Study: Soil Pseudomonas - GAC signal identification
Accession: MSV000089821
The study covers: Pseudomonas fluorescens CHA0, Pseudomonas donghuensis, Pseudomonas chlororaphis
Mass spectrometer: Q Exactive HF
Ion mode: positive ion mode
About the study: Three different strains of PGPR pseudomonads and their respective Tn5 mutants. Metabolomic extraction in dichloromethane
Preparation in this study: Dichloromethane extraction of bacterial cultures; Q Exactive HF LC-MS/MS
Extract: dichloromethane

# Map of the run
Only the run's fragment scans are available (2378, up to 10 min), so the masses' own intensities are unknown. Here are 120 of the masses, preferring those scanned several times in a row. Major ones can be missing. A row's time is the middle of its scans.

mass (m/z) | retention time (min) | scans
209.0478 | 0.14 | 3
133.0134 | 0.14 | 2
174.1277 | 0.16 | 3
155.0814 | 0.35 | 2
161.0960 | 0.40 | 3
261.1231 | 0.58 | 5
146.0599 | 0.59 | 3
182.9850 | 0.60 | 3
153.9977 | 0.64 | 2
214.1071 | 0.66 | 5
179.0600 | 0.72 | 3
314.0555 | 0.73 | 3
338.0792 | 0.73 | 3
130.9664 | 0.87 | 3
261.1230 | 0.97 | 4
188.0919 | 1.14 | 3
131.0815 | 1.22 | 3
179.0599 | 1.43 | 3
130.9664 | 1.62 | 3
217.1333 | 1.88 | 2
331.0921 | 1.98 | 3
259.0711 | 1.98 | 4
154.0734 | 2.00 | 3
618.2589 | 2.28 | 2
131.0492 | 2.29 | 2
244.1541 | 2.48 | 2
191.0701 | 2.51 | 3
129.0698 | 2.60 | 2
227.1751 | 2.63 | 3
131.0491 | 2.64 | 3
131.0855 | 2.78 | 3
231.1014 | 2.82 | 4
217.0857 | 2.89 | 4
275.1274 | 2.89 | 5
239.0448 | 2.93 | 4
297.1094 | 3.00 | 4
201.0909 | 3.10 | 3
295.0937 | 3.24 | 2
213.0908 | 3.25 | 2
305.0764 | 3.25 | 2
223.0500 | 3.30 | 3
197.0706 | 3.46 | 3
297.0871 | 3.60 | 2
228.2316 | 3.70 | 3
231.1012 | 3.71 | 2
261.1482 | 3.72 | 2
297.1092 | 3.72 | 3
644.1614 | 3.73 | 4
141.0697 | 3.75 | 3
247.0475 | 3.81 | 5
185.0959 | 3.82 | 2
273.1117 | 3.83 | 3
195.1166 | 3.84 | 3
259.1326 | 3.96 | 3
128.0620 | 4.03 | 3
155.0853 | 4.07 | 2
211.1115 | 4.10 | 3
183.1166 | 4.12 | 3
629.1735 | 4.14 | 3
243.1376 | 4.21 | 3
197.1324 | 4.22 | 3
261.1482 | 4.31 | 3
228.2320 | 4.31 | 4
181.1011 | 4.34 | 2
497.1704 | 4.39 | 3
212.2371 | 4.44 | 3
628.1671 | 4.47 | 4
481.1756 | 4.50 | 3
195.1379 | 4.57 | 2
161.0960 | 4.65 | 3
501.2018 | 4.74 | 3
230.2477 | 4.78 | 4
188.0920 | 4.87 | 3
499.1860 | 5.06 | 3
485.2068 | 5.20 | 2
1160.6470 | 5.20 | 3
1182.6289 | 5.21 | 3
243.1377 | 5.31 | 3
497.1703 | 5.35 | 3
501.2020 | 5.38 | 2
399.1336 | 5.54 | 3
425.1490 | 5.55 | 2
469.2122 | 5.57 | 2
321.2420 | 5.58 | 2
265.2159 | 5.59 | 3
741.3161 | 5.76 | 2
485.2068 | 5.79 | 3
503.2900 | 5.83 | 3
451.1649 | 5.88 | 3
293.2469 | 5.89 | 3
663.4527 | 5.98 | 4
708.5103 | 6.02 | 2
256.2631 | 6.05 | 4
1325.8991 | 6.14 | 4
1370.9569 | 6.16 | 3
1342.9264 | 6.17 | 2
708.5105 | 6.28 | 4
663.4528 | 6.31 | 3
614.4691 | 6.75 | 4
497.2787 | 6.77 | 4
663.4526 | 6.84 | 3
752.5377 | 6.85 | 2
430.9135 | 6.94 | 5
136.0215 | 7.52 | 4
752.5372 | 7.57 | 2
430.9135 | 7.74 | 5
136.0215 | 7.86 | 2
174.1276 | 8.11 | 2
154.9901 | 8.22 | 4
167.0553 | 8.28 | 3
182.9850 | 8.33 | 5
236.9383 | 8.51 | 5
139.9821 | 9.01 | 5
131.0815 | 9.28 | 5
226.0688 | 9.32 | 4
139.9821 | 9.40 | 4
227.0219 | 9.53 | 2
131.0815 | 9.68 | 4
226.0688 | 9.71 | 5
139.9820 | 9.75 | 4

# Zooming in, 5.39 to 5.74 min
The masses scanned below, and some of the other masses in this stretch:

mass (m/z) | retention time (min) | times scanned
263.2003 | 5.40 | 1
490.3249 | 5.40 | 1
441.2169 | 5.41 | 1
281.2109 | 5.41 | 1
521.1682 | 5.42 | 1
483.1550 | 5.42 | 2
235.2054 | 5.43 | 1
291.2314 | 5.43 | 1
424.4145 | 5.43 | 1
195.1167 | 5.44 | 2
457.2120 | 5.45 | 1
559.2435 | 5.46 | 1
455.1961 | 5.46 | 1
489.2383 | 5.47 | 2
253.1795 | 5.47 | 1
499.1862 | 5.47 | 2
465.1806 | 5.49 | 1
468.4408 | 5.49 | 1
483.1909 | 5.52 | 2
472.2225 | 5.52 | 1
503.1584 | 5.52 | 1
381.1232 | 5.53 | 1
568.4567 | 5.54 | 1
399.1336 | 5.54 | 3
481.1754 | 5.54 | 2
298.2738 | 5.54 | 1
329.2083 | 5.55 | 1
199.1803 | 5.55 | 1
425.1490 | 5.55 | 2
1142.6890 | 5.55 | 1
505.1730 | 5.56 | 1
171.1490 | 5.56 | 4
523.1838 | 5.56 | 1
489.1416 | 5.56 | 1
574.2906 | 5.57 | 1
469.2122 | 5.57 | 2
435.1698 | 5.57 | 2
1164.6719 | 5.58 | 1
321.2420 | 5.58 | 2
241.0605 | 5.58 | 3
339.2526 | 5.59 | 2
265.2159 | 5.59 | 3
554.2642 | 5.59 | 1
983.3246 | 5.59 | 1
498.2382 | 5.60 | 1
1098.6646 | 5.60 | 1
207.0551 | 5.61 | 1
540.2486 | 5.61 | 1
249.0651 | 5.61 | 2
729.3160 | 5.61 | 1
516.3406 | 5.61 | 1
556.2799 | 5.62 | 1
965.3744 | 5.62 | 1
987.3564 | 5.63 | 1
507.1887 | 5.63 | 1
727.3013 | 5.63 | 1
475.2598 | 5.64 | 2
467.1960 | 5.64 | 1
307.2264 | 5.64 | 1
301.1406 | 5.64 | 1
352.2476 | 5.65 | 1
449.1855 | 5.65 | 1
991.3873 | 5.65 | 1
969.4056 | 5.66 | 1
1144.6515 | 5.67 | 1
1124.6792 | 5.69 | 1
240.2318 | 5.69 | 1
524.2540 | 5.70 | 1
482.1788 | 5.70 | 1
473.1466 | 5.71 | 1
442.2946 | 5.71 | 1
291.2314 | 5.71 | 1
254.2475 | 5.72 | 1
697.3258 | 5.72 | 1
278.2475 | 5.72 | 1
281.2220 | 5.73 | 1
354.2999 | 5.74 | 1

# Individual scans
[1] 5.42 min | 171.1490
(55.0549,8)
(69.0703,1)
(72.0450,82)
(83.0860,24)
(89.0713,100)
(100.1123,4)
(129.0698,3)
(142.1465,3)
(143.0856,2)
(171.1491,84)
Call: C9H19N2O+; most likely C9H18N2O as [M+H]+. No structure assigned. Confidence 0.90.
Annotated peaks:
  55.0549 C4H7+ (loss of C5H12N2O)
  72.0450 C3H6NO+ (loss of C6H13N)
  83.0860 C6H11+ (loss of C3H8N2O)
  89.0713 C3H9N2O+ (loss of C6H10)
  171.1491 C9H19N2O+ precursor
Ranked candidates for C9H18N2O [M+H]+:
  3-Cyclohexyl-1,1-dimethylurea, CN(C)C(=O)NC1CCCCC1, p=0.28
  none of these, p=0.72

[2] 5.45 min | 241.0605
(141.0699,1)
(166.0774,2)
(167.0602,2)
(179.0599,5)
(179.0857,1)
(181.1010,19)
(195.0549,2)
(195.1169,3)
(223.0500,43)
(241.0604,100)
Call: C13H9N2O3+; most likely C13H8N2O3 as [M+H]+. No structure assigned. Confidence 0.98.
Annotated peaks:
  179.0599 C12H7N2+ (loss of CH2O3)
  195.0549 C12H7N2O+ (loss of CH2O2)
  223.0500 C13H7N2O2+ (loss of H2O)
  241.0604 C13H9N2O3+ precursor
Ranked candidates for C13H8N2O3 [M+H]+:
  2-Hydroxyphenanzine-1-Carboxylic acid, O=C(O)c1c2[nH]c3ccccc3nc-2ccc1=O, p=0.10
  6-hydroxyphenazine-1-carboxylic acid, O=C(O)c1cccc2nc3c(O)cccc3nc12, p=0.10
  1,4-DPCA, O=C(O)c1c[nH]c2c(ccc3cccnc32)c1=O, p=0.07
  none of these, p=0.73

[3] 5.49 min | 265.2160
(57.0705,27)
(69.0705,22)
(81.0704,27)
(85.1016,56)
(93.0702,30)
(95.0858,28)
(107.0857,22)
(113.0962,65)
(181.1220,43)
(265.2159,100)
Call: Ion formula C17H29O2+; adduct and structure open. Confidence 0.99.
Annotated peaks:
  57.0705 C4H9+
  69.0705 C5H9+ (loss of C12H20O2)
  81.0704 C6H9+ (loss of C11H20O2)
  85.1016 C6H13+ (loss of C11H16O2)
  93.0702 C7H9+ (loss of C10H20O2)
  95.0858 C7H11+ (loss of C10H18O2)
  107.0857 C8H11+ (loss of C9H18O2)
  113.0962 C7H13O+ (loss of C10H16O)
  181.1220 C11H17O2+ (loss of C6H12)
  265.2159 C17H29O2+ precursor

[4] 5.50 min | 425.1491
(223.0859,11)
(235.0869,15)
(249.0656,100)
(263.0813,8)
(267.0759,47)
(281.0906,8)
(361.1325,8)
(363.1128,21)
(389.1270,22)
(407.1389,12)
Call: C26H21N2O4+; most likely C26H20N2O4 as [M+H]+. No structure assigned. Confidence 0.84.
Annotated peaks:
  223.0859 C14H11N2O+
  235.0869 C15H11N2O+ (loss of C11H10O3)
  249.0656 C15H9N2O2+ (loss of C11H12O2)
  263.0813 C16H11N2O2+ (loss of C10H10O2)
  267.0759 C15H11N2O3+ (loss of C11H10O)
  363.1128 C24H15N2O2+ (loss of C2H6O2)
  407.1389 C26H19N2O3+ (loss of H2O)

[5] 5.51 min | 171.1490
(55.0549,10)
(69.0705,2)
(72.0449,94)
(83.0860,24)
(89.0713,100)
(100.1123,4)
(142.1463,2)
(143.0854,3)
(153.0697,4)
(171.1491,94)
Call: C9H19N2O+; most likely C9H18N2O as [M+H]+. No structure assigned. Confidence 0.90.
Annotated peaks:
  55.0549 C4H7+ (loss of C5H12N2O)
  72.0449 C3H6NO+ (loss of C6H13N)
  83.0860 C6H11+ (loss of C3H8N2O)
  89.0713 C3H9N2O+ (loss of C6H10)
  100.1123 C6H14N+ (loss of C3H5NO)
  171.1491 C9H19N2O+ precursor
Ranked candidates for C9H18N2O [M+H]+:
  3-Cyclohexyl-1,1-dimethylurea, CN(C)C(=O)NC1CCCCC1, p=0.28
  none of these, p=0.72

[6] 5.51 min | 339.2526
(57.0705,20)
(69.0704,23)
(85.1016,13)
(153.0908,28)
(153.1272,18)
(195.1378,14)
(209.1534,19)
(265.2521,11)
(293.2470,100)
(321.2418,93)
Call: C20H35O4+; most likely C20H34O4 as [M+H]+. No structure assigned. Confidence 0.99.
Annotated peaks:
  57.0705 C4H9+
  69.0704 C5H9+
  85.1016 C6H13+
  153.0908 C9H13O2+ (loss of C11H22O2)
  153.1272 C10H17O+ (loss of C10H18O3)
  195.1378 C12H19O2+ (loss of C8H16O2)
  209.1534 C13H21O2+ (loss of C7H14O2)
  265.2521 C18H33O+ (loss of C2H2O3)
  293.2470 C19H33O2+ (loss of CH2O2)
  321.2418 C20H33O3+ (loss of H2O)

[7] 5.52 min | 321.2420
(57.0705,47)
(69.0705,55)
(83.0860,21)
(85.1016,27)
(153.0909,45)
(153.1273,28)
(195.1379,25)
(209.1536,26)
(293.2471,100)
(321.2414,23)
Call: Elutes with scan 6, and together they fit one molecule, C20H34O4, as [M+H]+ there and [M+H-H2O]+ here. The ion is then C20H33O3+.
Annotated peaks:
  57.0705 C4H9+
  69.0705 C5H9+
  83.0860 C6H11+
  85.1016 C6H13+
  153.0909 C9H13O2+ (loss of C11H20O)
  153.1273 C10H17O+ (loss of C10H16O2)
  195.1379 C12H19O2+ (loss of C8H14O)
  209.1536 C13H21O2+ (loss of C7H12O)
  293.2471 C19H33O2+ (loss of CO)
  321.2414 C20H33O3+ precursor

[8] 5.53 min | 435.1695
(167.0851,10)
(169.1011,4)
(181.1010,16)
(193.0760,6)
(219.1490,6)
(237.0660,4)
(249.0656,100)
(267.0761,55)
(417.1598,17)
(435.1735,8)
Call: Best ion formula, uncertain: C28H23N2O3+. Confidence 0.63.
Annotated peaks:
  167.0851 C13H11+
  169.1011 C13H13+
  181.1010 C14H13+
  193.0760 C13H9N2+
  249.0656 C15H9N2O2+ (loss of C13H14O)
  267.0761 C15H11N2O3+ (loss of C13H12)
  417.1598 C28H21N2O2+ (loss of H2O)
  435.1735 C28H23N2O3+ precursor

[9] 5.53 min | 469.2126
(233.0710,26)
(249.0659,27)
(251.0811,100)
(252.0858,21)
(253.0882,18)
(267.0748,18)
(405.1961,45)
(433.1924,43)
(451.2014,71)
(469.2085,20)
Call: Ion formula C29H29N2O4+; adduct and structure open. This scan alone may not settle the call. Confidence 0.91.
Annotated peaks:
  233.0710 C15H9N2O+
  249.0659 C15H9N2O2+
  251.0811 C15H11N2O2+
  405.1961 C28H25N2O+ (loss of CH2O2 + H2O)
  433.1924 C29H25N2O2+ (loss of 2 H2O)
  451.2014 C29H27N2O3+ (loss of H2O)
  469.2085 C29H29N2O4+ precursor

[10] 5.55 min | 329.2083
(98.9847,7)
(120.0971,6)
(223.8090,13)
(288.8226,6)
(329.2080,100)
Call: Ion formula C19H30NaO3+; adduct and structure open. Another ion of the same compound would help confirm this.

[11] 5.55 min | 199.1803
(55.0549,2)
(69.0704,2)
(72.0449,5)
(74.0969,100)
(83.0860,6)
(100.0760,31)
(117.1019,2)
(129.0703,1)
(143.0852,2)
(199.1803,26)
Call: C11H23N2O+; most likely C11H22N2O as [M+H]+. No structure assigned. Confidence 0.96.
Annotated peaks:
  72.0449 C3H6NO+ (loss of C8H17N)
  74.0969 C4H12N+ (loss of C7H11NO)
  83.0860 C6H11+ (loss of C5H12N2O)
  100.0760 C5H10NO+ (loss of C6H13N)
  199.1803 C11H23N2O+ precursor
Ranked candidates for C11H22N2O [M+H]+:
  3-cyclohexyl-1,1-diethylurea, CCN(CC)C(=O)NC1CCCCC1, p=0.20
  none of these, p=0.80

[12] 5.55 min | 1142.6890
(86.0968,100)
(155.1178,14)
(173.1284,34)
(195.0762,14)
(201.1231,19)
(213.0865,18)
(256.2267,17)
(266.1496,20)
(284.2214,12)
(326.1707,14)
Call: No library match. No formula scored well. By mass alone: 173.1284 C8H17N2O2+, 155.1178 C8H15N2O+, 86.0968 C5H12N+. Commonly read as 86.0968 (leucine or isoleucine immonium), though other structures fit.

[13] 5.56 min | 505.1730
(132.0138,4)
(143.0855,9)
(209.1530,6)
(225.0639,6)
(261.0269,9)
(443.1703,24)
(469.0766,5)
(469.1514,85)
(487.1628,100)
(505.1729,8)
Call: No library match. No formula scored well. Neutral losses: H2O to 487.1628. By mass alone: 143.0855 C11H11+.

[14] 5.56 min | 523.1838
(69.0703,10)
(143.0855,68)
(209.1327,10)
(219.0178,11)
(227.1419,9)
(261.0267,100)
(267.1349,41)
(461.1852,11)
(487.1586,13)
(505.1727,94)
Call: Best ion formula, uncertain: C29H28N2NaO6+. Another ion of the same compound would help confirm this. Confidence 0.61.
Annotated peaks:
  69.0703 C5H9+
  143.0855 C11H11+
  209.1327 C16H17+
  227.1419 C14H20NaO+
  461.1852 C28H26N2NaO3+ (loss of CH2O3)
  505.1727 C29H26N2NaO5+ (loss of H2O)

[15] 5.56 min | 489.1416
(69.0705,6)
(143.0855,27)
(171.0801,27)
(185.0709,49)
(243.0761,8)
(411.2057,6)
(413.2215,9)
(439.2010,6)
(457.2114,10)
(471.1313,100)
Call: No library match. Tentative formulas, best first: C28H22N2NaO5+, score 0.34. Neutral losses: H2O to 471.1313. By mass alone: 171.0801 C12H11O+, 143.0855 C11H11+.

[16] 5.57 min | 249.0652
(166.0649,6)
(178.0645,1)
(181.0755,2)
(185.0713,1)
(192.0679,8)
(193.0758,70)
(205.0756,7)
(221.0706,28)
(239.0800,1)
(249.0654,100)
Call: Best ion formula, uncertain: C15H9N2O2+. May be an in-source fragment. Confidence 0.74.
Annotated peaks:
  166.0649 C12H8N+ (loss of C3HNO2)
  192.0679 C13H8N2+•
  193.0758 C13H9N2+ (loss of C2O2)
  205.0756 C14H9N2+ (loss of CO2)
  221.0706 C14H9N2O+ (loss of CO)
  249.0654 C15H9N2O2+ precursor

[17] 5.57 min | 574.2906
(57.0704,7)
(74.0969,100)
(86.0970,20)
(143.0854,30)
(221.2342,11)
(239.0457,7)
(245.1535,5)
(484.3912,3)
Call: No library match. Tentative formulas, best first: C33H40N3O6+, score 0.37. By mass alone: 143.0854 C11H11+, 86.0970 C5H12N+, 74.0969 C4H12N+. Commonly read as 86.0970 (leucine or isoleucine immonium), though other structures fit.

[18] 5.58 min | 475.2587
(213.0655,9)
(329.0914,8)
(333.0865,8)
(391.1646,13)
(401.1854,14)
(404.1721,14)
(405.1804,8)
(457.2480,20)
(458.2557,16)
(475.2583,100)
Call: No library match. Tentative formulas, best first: C21H39N4O6S+, score 0.10. Neutral losses: H2O to 457.2480.

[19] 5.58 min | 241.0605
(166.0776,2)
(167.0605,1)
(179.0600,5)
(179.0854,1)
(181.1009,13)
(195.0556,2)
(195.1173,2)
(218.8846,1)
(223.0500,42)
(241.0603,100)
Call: C13H9N2O3+; most likely C13H8N2O3 as [M+H]+. No structure assigned. Confidence 0.98.
Annotated peaks:
  179.0600 C12H7N2+ (loss of CH2O3)
  195.0556 C12H7N2O+ (loss of CH2O2)
  223.0500 C13H7N2O2+ (loss of H2O)
  241.0603 C13H9N2O3+ precursor
Ranked candidates for C13H8N2O3 [M+H]+:
  2-Hydroxyphenanzine-1-Carboxylic acid, O=C(O)c1c2[nH]c3ccccc3nc-2ccc1=O, p=0.10
  6-hydroxyphenazine-1-carboxylic acid, O=C(O)c1cccc2nc3c(O)cccc3nc12, p=0.10
  1,4-DPCA, O=C(O)c1c[nH]c2c(ccc3cccnc32)c1=O, p=0.07
  none of these, p=0.73

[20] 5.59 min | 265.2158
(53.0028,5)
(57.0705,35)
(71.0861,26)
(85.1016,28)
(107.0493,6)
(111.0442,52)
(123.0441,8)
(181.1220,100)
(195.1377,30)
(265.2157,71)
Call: [M+H]+ of C17H28O2; best candidate, uncertain: Resorstatin, CCCCCCc1c(O)cc(CCCCC)cc1O. Confidence 0.57.
Annotated peaks:
  53.0028 C3HO+
  57.0705 C4H9+
  71.0861 C5H11+ (loss of C12H18O2)
  85.1016 C6H13+ (loss of C11H16O2)
  107.0493 C7H7O+ (loss of C10H22O)
  111.0442 C6H7O2+ (loss of C11H22)
  123.0441 C7H7O2+ (loss of C10H22)
  181.1220 C11H17O2+ (loss of C6H12)
  195.1377 C12H19O2+ (loss of C5H10)
  265.2157 C17H29O2+ precursor
Ranked candidates for C17H28O2 [M+H]+:
  Resorstatin, CCCCCCc1c(O)cc(CCCCC)cc1O, p=0.57
  4-hexyl-5-pentylbenzene-1,2-diol, CCCCCCc1cc(O)c(O)cc1CCCCC, p=0.03
  none of these, p=0.40

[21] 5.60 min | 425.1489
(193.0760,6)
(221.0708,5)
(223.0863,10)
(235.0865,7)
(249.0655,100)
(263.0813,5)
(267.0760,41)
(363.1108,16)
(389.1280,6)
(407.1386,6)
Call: C26H21N2O4+; most likely C26H20N2O4 as [M+H]+. No structure assigned. Confidence 0.84.
Annotated peaks:
  193.0760 C13H9N2+
  221.0708 C14H9N2O+
  223.0863 C14H11N2O+
  235.0865 C15H11N2O+ (loss of C11H10O3)
  249.0655 C15H9N2O2+ (loss of C11H12O2)
  263.0813 C16H11N2O2+ (loss of C10H10O2)
  267.0760 C15H11N2O3+ (loss of C11H10O)
  389.1280 C26H17N2O2+ (loss of 2 H2O)
  407.1386 C26H19N2O3+ (loss of H2O)

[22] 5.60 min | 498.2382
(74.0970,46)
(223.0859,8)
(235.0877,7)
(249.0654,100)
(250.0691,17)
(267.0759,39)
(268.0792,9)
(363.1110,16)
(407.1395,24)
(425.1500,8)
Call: Best ion formula, uncertain: C30H32N3O4+. Another ion of the same compound would help confirm this. Confidence 0.64.
Annotated peaks:
  74.0970 C4H12N+
  223.0859 C14H11N2O+
  235.0877 C15H11N2O+
  249.0654 C15H9N2O2+
  267.0759 C15H11N2O3+
  425.1500 C26H21N2O4+ (loss of C4H11N)

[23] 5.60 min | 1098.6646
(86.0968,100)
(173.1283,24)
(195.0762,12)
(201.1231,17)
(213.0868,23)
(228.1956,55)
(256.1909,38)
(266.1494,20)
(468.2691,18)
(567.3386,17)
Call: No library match. No formula scored well. By mass alone: 173.1283 C8H17N2O2+, 86.0968 C5H12N+. Commonly read as 86.0968 (leucine or isoleucine immonium), though other structures fit.

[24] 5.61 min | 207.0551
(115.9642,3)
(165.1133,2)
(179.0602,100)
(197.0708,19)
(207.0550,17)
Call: [M+H-H2O]+ of C13H8N2O2: phenazine-1-carboxylic acid, O=C(O)c1cccc2nc3ccccc3nc12. Confidence 0.96.
Annotated peaks:
  179.0602 C12H7N2+ (loss of CO)
  207.0550 C13H7N2O+ precursor
Ranked candidates for C13H8N2O2 [M+H-H2O]+:
  phenazine-1-carboxylic acid, O=C(O)c1cccc2nc3ccccc3nc12, p=0.96
  none of these, p=0.04

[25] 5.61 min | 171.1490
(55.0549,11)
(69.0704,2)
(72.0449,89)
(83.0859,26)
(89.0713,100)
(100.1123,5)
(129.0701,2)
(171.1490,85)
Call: C9H19N2O+; most likely C9H18N2O as [M+H]+. No structure assigned. Confidence 0.90.
Annotated peaks:
  55.0549 C4H7+ (loss of C5H12N2O)
  72.0449 C3H6NO+ (loss of C6H13N)
  83.0859 C6H11+ (loss of C3H8N2O)
  89.0713 C3H9N2O+ (loss of C6H10)
  100.1123 C6H14N+ (loss of C3H5NO)
  171.1490 C9H19N2O+ precursor
Ranked candidates for C9H18N2O [M+H]+:
  3-Cyclohexyl-1,1-dimethylurea, CN(C)C(=O)NC1CCCCC1, p=0.28
  none of these, p=0.72

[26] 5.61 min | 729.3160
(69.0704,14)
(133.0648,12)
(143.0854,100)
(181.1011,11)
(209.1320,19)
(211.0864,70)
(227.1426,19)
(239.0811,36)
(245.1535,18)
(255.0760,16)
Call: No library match. No formula scored well. By mass alone: 143.0854 C11H11+.

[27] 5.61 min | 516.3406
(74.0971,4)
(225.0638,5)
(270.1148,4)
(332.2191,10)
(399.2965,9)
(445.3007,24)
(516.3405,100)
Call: C27H47N3NaO5+; most likely C27H47N3O5 as [M+Na]+. No structure assigned.

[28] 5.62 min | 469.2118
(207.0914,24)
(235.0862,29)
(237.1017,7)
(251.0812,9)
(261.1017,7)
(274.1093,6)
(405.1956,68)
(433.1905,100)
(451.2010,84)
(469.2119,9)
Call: Ion formula C29H29N2O4+; adduct and structure open. Confidence 0.95.
Annotated peaks:
  207.0914 C14H11N2+
  235.0862 C15H11N2O+
  237.1017 C15H13N2O+
  251.0812 C15H11N2O2+
  261.1017 C17H13N2O+
  405.1956 C28H25N2O+ (loss of CH2O2 + H2O)
  433.1905 C29H25N2O2+ (loss of 2 H2O)
  451.2010 C29H27N2O3+ (loss of H2O)
  469.2119 C29H29N2O4+ precursor

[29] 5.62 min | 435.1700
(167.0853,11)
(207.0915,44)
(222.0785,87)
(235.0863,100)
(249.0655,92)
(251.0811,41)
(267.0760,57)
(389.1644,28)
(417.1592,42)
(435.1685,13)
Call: Ion formula C28H23N2O3+; adduct and structure open. Confidence 0.95.
Annotated peaks:
  167.0853 C13H11+
  207.0915 C14H11N2+
  222.0785 C14H10N2O+•
  235.0863 C15H11N2O+
  249.0655 C15H9N2O2+ (loss of C13H14O)
  251.0811 C15H11N2O2+ (loss of C13H12O)
  267.0760 C15H11N2O3+ (loss of C13H12)
  389.1644 C27H21N2O+ (loss of CH2O2)
  417.1592 C28H21N2O2+ (loss of H2O)
  435.1685 C28H23N2O3+ precursor

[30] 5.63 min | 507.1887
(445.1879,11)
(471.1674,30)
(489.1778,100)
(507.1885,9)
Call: C29H28N2NaO5+; most likely C29H28N2O5 as [M+Na]+. No structure assigned. Confidence 0.89. Likely class: Diazanaphthalenes. Another ion of the same compound would help confirm this.
Annotated peaks:
  445.1879 C28H26N2NaO2+ (loss of CH2O3)
  489.1778 C29H26N2NaO4+ (loss of H2O)
  507.1885 C29H28N2NaO5+ precursor

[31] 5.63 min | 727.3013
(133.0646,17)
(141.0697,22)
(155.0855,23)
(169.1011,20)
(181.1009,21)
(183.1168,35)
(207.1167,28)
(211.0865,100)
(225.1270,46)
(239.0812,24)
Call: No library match. No formula scored well. By mass alone: 169.1011 C13H13+, 155.0855 C12H11+, 141.0697 C11H9+, 133.0646 C9H9O+.

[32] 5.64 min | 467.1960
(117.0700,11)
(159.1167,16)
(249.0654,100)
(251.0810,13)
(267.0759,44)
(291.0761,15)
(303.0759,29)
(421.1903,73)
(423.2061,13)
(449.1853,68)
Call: Ion formula C29H27N2O4+; adduct and structure open. Confidence 0.99.
Annotated peaks:
  117.0700 C9H9+
  159.1167 C12H15+
  249.0654 C15H9N2O2+
  251.0810 C15H11N2O2+
  267.0759 C15H11N2O3+
  291.0761 C17H11N2O3+ (loss of C12H16O)
  303.0759 C18H11N2O3+ (loss of C11H16O)
  421.1903 C28H25N2O2+ (loss of CH2O2)
  423.2061 C28H27N2O2+ (loss of CO2)
  449.1853 C29H25N2O3+ (loss of H2O)

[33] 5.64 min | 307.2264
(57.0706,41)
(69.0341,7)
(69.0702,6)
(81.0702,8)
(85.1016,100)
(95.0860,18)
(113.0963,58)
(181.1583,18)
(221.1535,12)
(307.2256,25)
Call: Ion formula C19H31O3+; adduct and structure open. Confidence 0.98.
Annotated peaks:
  57.0706 C4H9+
  69.0341 C4H5O+
  69.0702 C5H9+
  81.0702 C6H9+
  85.1016 C6H13+
  95.0860 C7H11+
  113.0963 C7H13O+ (loss of C12H18O2)
  181.1583 C12H21O+ (loss of C7H10O2)
  221.1535 C14H21O2+ (loss of C5H10O)
  307.2256 C19H31O3+ precursor

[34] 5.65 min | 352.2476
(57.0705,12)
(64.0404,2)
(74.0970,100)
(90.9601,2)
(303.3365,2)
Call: Ion formula C20H34NO4+; adduct and structure open. Confidence 0.93.
Annotated peaks:
  57.0705 C4H9+
  74.0970 C4H12N+

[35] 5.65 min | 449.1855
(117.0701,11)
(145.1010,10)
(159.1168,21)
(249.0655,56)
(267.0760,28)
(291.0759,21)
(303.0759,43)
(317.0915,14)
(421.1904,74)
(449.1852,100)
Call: Ion formula C29H25N2O3+; adduct and structure open. Another ion of the same compound would help confirm this. Confidence 0.96.
Annotated peaks:
  117.0701 C9H9+
  145.1010 C11H13+
  159.1168 C12H15+
  249.0655 C15H9N2O2+
  267.0760 C15H11N2O3+ (loss of C14H14)
  291.0759 C17H11N2O3+ (loss of C12H14)
  303.0759 C18H11N2O3+ (loss of C11H14)
  317.0915 C19H13N2O3+ (loss of C10H12)
  421.1904 C28H25N2O2+ (loss of CO)
  449.1852 C29H25N2O3+ precursor

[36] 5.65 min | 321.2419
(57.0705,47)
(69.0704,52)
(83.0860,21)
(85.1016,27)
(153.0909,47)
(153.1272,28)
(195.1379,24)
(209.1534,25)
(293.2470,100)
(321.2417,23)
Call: Elutes with scan 6, and the two masses fit one molecule, C20H34O4, as [M+H]+ there and [M+H-H2O]+ here. So this ion is probably C20H33O3+.
Annotated peaks:
  57.0705 C4H9+
  69.0704 C5H9+
  83.0860 C6H11+
  85.1016 C6H13+
  153.0909 C9H13O2+ (loss of C11H20O)
  153.1272 C10H17O+ (loss of C10H16O2)
  195.1379 C12H19O2+ (loss of C8H14O)
  209.1534 C13H21O2+ (loss of C7H12O)
  293.2470 C19H33O2+ (loss of CO)
  321.2417 C20H33O3+ precursor

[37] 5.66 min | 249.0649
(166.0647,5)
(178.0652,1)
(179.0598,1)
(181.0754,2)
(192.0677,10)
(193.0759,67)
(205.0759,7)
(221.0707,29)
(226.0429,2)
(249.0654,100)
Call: Best ion formula, uncertain: C15H9N2O2+. May be an in-source fragment. Confidence 0.87.
Annotated peaks:
  166.0647 C12H8N+ (loss of C3HNO2)
  192.0677 C13H8N2+•
  193.0759 C13H9N2+ (loss of C2O2)
  205.0759 C14H9N2+ (loss of CO2)
  221.0707 C14H9N2O+ (loss of CO)
  249.0654 C15H9N2O2+ precursor

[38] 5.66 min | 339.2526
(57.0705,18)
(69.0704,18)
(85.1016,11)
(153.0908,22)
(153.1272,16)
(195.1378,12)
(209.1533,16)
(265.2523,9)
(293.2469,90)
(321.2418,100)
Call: C20H35O4+; most likely C20H34O4 as [M+H]+. No structure assigned. Confidence 0.99.
Annotated peaks:
  57.0705 C4H9+
  69.0704 C5H9+
  85.1016 C6H13+
  153.0908 C9H13O2+ (loss of C11H22O2)
  153.1272 C10H17O+ (loss of C10H18O3)
  195.1378 C12H19O2+ (loss of C8H16O2)
  209.1533 C13H21O2+ (loss of C7H14O2)
  265.2523 C18H33O+ (loss of C2H2O3)
  293.2469 C19H33O2+ (loss of CH2O2)

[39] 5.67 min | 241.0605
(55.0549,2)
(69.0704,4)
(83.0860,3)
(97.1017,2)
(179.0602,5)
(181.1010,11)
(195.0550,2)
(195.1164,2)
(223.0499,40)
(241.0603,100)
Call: C13H9N2O3+; most likely C13H8N2O3 as [M+H]+. No structure assigned. Confidence 0.96.
Annotated peaks:
  179.0602 C12H7N2+ (loss of CH2O3)
  195.0550 C12H7N2O+ (loss of CH2O2)
  223.0499 C13H7N2O2+ (loss of H2O)
  241.0603 C13H9N2O3+ precursor
Ranked candidates for C13H8N2O3 [M+H]+:
  2-Hydroxyphenanzine-1-Carboxylic acid, O=C(O)c1c2[nH]c3ccccc3nc-2ccc1=O, p=0.09
  6-hydroxyphenazine-1-carboxylic acid, O=C(O)c1cccc2nc3c(O)cccc3nc12, p=0.09
  1,4-DPCA, O=C(O)c1c[nH]c2c(ccc3cccnc32)c1=O, p=0.07
  none of these, p=0.75

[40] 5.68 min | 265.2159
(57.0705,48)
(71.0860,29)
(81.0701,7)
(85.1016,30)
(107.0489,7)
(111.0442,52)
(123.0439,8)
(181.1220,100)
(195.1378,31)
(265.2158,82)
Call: [M+H]+ of C17H28O2; best candidate, uncertain: Resorstatin, CCCCCCc1c(O)cc(CCCCC)cc1O. Confidence 0.55.
Annotated peaks:
  57.0705 C4H9+
  71.0860 C5H11+ (loss of C12H18O2)
  81.0701 C6H9+ (loss of C11H20O2)
  85.1016 C6H13+ (loss of C11H16O2)
  107.0489 C7H7O+ (loss of C10H22O)
  111.0442 C6H7O2+ (loss of C11H22)
  123.0439 C7H7O2+ (loss of C10H22)
  181.1220 C11H17O2+ (loss of C6H12)
  195.1378 C12H19O2+ (loss of C5H10)
  265.2158 C17H29O2+ precursor
Ranked candidates for C17H28O2 [M+H]+:
  Resorstatin, CCCCCCc1c(O)cc(CCCCC)cc1O, p=0.55
  4-hexyl-5-pentylbenzene-1,2-diol, CCCCCCc1cc(O)c(O)cc1CCCCC, p=0.03
  none of these, p=0.42

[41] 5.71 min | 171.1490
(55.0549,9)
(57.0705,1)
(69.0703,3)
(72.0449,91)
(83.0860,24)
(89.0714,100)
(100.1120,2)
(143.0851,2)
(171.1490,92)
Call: C9H19N2O+; most likely C9H18N2O as [M+H]+. No structure assigned. Confidence 0.90.
Annotated peaks:
  55.0549 C4H7+ (loss of C5H12N2O)
  72.0449 C3H6NO+ (loss of C6H13N)
  83.0860 C6H11+ (loss of C3H8N2O)
  89.0714 C3H9N2O+ (loss of C6H10)
  171.1490 C9H19N2O+ precursor
Ranked candidates for C9H18N2O [M+H]+:
  3-Cyclohexyl-1,1-dimethylurea, CN(C)C(=O)NC1CCCCC1, p=0.28
  none of these, p=0.72

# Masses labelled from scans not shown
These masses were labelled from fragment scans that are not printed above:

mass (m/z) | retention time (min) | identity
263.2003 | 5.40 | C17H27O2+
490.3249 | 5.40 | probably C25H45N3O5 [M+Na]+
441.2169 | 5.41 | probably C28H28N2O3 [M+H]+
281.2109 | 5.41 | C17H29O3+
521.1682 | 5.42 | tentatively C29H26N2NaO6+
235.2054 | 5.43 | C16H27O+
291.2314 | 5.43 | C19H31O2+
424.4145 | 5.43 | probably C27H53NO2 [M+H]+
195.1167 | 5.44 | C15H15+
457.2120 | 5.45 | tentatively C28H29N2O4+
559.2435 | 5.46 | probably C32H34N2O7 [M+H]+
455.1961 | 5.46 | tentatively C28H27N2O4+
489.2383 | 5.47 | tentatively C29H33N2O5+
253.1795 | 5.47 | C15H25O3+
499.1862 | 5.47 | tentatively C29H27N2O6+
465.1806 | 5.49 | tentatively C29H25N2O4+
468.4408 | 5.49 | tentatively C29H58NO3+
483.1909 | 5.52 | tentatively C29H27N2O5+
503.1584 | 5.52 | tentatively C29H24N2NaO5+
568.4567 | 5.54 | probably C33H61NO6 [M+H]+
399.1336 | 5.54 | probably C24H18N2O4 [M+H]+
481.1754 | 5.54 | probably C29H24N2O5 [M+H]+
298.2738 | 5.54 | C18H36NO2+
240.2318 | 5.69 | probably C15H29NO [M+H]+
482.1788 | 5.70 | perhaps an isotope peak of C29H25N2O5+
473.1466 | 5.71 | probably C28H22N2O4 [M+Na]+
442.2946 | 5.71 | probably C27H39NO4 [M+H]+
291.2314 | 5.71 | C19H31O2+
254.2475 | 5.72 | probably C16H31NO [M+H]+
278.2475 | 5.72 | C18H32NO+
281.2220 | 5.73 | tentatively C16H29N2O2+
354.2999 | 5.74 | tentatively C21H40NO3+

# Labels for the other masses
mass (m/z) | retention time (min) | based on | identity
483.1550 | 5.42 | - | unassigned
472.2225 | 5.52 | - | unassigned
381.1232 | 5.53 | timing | probably [M+H-H2O]+ of the molecule that gives 399.1336 (C24H18N2O4)
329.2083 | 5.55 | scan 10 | probably C19H30NaO3+
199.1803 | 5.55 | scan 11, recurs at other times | probably C11H22N2O [M+H]+ (perhaps background, or a peak's tail)
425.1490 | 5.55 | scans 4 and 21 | probably C26H20N2O4 [M+H]+
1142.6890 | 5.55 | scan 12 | unassigned
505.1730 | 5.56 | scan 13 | unassigned
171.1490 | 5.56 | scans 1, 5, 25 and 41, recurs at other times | probably C9H18N2O [M+H]+ (perhaps background, or a peak's tail)
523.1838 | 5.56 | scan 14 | tentatively C29H28N2NaO6+
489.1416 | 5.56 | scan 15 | unassigned
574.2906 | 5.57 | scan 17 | unassigned
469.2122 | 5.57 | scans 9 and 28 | probably C29H29N2O4+
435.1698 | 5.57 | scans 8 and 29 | tentatively C28H23N2O3+
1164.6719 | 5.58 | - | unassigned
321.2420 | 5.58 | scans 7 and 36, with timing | probably [M+H-H2O]+ of the molecule that gives 339.2526 (C20H34O4)
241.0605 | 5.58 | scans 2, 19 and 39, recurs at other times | probably C13H8N2O3 [M+H]+ (perhaps background, or a peak's tail)
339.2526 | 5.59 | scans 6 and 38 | probably C20H34O4 [M+H]+
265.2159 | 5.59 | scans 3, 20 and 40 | tentatively Resorstatin, C17H28O2 [M+H]+
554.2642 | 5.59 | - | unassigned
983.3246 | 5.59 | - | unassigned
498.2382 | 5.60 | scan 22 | tentatively C30H32N3O4+
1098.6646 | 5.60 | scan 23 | unassigned
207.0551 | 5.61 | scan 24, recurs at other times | phenazine-1-carboxylic acid, C13H8N2O2 [M+H-H2O]+ (perhaps background, or a peak's tail)
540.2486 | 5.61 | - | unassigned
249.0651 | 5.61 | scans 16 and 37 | tentatively C15H9N2O2+
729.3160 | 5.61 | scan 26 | unassigned
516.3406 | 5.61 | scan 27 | probably C27H47N3O5 [M+Na]+
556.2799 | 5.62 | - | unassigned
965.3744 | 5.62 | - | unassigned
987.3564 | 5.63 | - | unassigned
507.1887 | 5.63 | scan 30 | probably C29H28N2O5 [M+Na]+
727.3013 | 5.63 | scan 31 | unassigned
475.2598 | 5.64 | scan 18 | unassigned
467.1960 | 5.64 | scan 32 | C29H27N2O4+
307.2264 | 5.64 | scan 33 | C19H31O3+
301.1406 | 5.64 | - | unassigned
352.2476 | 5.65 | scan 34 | C20H34NO4+
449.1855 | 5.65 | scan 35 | probably C29H25N2O3+
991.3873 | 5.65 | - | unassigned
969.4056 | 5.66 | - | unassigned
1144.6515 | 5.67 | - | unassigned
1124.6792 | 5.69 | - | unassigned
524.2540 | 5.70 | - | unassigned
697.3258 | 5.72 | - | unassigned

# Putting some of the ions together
- At 5.54 min, 2 masses probably come from one molecule, C24H18N2O4: 399.1336 [M+H]+ and 381.1232 [M+H-H2O]+.
- At 5.59 min, 2 masses probably come from one molecule, C20H34O4: 339.2526 [M+H]+ and 321.2420 [M+H-H2O]+.